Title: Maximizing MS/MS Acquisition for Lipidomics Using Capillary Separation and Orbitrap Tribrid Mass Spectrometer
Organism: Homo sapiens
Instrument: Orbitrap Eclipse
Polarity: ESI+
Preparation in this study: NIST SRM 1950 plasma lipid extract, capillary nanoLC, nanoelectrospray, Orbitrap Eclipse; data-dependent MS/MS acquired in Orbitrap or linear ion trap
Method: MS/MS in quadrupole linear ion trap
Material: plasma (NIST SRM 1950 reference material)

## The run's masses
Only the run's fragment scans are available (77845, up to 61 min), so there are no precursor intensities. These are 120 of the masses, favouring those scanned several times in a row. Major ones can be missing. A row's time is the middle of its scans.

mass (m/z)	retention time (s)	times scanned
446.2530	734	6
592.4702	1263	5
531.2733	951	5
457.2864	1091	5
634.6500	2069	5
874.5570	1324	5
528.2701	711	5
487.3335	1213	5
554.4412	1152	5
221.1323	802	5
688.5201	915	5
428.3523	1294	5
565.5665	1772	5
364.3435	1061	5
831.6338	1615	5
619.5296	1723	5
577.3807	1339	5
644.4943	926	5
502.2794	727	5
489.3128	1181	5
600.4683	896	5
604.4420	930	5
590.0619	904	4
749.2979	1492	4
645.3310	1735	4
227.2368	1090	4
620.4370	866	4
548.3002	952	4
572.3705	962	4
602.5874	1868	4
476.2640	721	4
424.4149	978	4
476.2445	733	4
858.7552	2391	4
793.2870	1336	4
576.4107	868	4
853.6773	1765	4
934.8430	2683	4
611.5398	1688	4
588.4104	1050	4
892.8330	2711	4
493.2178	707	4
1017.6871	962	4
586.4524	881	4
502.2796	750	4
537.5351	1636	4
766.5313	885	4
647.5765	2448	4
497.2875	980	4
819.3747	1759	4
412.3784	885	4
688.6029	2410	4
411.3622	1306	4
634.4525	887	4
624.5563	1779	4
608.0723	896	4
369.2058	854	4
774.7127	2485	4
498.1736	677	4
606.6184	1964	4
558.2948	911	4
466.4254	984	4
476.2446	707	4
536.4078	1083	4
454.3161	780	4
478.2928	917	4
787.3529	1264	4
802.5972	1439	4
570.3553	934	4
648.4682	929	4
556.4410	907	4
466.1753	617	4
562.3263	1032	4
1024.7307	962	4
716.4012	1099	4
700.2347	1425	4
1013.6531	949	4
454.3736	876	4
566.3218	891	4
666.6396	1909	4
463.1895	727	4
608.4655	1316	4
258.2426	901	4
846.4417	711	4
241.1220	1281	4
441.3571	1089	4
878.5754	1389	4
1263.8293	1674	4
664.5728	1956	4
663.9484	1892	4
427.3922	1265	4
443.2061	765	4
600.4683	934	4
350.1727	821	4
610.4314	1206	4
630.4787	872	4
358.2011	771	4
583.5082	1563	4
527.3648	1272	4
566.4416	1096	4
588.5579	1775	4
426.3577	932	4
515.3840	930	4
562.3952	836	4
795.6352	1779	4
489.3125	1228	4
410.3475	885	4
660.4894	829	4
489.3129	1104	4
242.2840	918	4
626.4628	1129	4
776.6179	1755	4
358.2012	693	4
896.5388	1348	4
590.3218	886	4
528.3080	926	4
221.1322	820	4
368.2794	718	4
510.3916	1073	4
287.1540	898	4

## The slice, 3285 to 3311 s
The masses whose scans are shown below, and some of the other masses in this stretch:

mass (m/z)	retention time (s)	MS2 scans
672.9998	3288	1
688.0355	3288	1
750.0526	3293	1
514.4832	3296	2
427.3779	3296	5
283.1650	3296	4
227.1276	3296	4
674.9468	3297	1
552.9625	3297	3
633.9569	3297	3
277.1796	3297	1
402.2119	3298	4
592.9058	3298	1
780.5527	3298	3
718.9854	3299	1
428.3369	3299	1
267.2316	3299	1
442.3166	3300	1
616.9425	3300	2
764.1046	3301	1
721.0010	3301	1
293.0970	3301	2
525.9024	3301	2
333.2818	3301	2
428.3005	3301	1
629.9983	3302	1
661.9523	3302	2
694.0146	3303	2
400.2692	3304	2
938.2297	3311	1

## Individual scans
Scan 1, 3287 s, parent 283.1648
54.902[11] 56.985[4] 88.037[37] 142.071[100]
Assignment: Best ion formula, uncertain: C14H23N2O4+. A better scan would help confirm this. Some main peaks are unassigned, so the spectrum may be mixed.

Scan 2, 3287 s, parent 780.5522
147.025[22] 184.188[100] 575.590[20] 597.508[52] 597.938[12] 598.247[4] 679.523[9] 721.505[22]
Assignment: Best ion formula, uncertain: C44H79NO8P+. A better scan would help confirm this. Some main peaks are unassigned, so the spectrum may be mixed.

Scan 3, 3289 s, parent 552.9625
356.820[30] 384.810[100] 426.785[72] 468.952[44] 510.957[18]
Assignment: Likely inorganic or metal-containing ion. A better scan would help confirm this. Estimated probability 0.78.

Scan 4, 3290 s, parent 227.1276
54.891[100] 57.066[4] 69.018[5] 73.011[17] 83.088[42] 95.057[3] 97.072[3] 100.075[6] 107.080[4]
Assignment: Composition C12H19O4+; not identified further. A better scan would help confirm this. Some main peaks are unassigned, so the spectrum may be mixed.

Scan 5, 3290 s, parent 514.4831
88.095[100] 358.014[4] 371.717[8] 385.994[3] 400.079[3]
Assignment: Best ion formula, uncertain: C31H64NO4+. A better scan would help confirm this. Some main peaks are unassigned, so the spectrum may be mixed.

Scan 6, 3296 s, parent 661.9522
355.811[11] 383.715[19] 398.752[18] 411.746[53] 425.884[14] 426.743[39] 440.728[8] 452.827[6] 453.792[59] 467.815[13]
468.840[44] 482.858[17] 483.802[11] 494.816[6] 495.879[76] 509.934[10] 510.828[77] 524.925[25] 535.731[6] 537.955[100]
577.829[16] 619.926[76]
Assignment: Likely inorganic or metal-containing ion. Estimated probability 0.65.

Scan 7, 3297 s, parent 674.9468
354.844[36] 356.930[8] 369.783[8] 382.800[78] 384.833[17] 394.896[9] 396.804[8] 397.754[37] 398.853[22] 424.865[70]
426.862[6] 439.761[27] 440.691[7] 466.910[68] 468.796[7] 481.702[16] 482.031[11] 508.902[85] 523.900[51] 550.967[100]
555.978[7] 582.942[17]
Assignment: Likely inorganic or metal-containing ion. Estimated probability 0.65.

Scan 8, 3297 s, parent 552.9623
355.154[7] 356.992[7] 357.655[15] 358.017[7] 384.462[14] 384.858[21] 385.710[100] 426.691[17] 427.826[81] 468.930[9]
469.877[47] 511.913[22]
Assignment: Likely inorganic or metal-containing ion. Estimated probability 0.65.

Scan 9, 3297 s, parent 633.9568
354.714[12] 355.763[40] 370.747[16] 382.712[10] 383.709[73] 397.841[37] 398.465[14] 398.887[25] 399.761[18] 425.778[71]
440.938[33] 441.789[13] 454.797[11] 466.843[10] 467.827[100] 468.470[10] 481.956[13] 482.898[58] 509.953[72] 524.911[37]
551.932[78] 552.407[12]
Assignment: Likely inorganic or metal-containing ion. Estimated probability 0.65.

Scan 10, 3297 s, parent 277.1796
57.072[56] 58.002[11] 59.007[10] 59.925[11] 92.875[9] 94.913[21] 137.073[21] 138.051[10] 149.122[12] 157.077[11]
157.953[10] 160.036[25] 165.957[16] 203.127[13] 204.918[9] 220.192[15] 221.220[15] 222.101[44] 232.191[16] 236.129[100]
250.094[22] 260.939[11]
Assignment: Best ion formula, uncertain: C17H25O3+. Possibly formed in the source. Some main peaks are unassigned, so the spectrum may be mixed.

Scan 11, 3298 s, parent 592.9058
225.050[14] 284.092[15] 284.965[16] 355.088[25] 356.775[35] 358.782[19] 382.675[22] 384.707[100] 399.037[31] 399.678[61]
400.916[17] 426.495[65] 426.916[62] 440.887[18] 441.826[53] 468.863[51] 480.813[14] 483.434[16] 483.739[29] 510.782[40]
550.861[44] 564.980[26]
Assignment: Likely inorganic or metal-containing ion. Estimated probability 0.65.

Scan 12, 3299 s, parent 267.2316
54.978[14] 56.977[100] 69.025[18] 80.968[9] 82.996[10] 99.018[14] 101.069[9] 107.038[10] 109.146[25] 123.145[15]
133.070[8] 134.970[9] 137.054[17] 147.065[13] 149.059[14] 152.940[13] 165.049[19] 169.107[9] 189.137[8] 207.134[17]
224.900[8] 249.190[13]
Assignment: No confident match or formula.

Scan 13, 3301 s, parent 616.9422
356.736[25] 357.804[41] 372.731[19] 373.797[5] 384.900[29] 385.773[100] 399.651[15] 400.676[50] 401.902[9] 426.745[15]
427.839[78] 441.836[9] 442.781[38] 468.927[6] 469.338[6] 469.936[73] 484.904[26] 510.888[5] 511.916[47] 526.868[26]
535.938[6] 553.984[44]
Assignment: Likely inorganic or metal-containing ion. Estimated probability 0.65.

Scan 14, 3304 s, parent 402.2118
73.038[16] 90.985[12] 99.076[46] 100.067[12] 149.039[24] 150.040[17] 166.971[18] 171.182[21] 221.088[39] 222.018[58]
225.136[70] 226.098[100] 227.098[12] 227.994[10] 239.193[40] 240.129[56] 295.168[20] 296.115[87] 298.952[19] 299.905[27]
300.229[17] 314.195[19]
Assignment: Likely siloxane background ion. A better scan would help confirm this. Estimated probability 0.93.

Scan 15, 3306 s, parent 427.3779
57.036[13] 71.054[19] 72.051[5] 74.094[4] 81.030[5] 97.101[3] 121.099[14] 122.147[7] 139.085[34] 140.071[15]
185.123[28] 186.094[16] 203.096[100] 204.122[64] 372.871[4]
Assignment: Best ion formula, uncertain: C26H51O4+. A better scan would help confirm this. Some main peaks are unassigned, so the spectrum may be mixed.

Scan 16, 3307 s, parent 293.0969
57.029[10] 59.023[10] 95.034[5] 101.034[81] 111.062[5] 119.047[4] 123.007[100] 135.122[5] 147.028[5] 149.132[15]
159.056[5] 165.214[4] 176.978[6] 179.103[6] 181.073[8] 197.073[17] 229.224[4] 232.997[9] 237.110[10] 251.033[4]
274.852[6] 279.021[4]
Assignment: Unknown.

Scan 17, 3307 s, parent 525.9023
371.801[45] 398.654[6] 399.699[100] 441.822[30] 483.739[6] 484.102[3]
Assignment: Likely inorganic or metal-containing ion. Estimated probability 0.80.

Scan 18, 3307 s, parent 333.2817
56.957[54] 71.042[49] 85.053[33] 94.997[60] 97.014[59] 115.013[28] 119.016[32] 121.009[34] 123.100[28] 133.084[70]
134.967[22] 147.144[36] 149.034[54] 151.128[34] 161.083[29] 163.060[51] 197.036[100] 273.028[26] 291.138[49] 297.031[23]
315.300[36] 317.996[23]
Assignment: Unknown.

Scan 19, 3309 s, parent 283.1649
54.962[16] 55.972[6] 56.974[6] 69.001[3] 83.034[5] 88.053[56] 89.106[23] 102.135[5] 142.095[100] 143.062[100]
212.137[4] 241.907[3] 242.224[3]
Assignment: Best ion formula, uncertain: C14H23N2O4+. A better scan would help confirm this.

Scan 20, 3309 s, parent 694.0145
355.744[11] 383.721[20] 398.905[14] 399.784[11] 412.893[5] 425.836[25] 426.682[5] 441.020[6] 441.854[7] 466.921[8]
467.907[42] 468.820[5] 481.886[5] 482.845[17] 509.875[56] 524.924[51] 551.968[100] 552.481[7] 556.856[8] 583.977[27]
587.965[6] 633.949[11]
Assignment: Likely inorganic or metal-containing ion. Estimated probability 0.65.

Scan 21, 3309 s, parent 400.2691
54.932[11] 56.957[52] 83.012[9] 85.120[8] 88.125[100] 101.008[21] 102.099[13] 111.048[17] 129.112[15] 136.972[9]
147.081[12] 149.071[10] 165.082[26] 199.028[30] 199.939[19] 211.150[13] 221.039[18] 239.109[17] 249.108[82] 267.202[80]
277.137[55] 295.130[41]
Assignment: Best ion formula, uncertain: C21H38NO6+. Some main peaks are unassigned, so the spectrum may be mixed.

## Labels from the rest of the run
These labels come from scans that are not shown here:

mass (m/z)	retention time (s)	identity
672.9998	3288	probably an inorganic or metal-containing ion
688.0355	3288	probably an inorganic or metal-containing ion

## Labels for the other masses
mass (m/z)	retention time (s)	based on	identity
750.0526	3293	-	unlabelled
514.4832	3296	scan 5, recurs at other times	tentatively C31H64NO4+ (the spectrum may be mixed) (perhaps background, or a peak's tail)
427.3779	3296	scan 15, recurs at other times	tentatively C26H51O4+ (the spectrum may be mixed) (perhaps background, or a peak's tail)
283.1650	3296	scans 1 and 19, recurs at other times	tentatively C14H23N2O4+ (the spectrum may be mixed) (perhaps background, or a peak's tail)
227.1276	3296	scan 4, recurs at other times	probably C12H19O4+ (the spectrum may be mixed) (perhaps background, or a peak's tail)
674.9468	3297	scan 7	probably an inorganic or metal-containing ion
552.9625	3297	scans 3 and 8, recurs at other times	probably an inorganic or metal-containing ion (perhaps background, or a peak's tail)
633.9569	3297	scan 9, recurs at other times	probably an inorganic or metal-containing ion (perhaps background, or a peak's tail)
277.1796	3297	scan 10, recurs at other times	tentatively C17H25O3+ (the spectrum may be mixed) (perhaps background, or a peak's tail)
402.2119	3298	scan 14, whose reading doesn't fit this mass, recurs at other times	unlabelled (perhaps background, or a peak's tail)
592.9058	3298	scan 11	probably an inorganic or metal-containing ion
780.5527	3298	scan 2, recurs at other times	tentatively C44H79NO8P+ (the spectrum may be mixed) (perhaps background, or a peak's tail)
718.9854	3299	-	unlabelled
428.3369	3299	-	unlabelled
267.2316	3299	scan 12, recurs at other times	unlabelled (perhaps background, or a peak's tail)
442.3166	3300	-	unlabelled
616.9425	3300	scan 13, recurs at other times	probably an inorganic or metal-containing ion (perhaps background, or a peak's tail)
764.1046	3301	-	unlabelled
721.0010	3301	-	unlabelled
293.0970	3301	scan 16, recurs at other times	unlabelled (perhaps background, or a peak's tail)
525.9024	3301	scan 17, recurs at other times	probably an inorganic or metal-containing ion (perhaps background, or a peak's tail)
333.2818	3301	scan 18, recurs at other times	unlabelled (perhaps background, or a peak's tail)
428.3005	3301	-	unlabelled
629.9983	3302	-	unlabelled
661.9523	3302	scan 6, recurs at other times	probably an inorganic or metal-containing ion (perhaps background, or a peak's tail)
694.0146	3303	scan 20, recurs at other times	probably an inorganic or metal-containing ion (perhaps background, or a peak's tail)
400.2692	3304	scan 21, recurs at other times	tentatively C21H38NO6+ (the spectrum may be mixed) (perhaps background, or a peak's tail)
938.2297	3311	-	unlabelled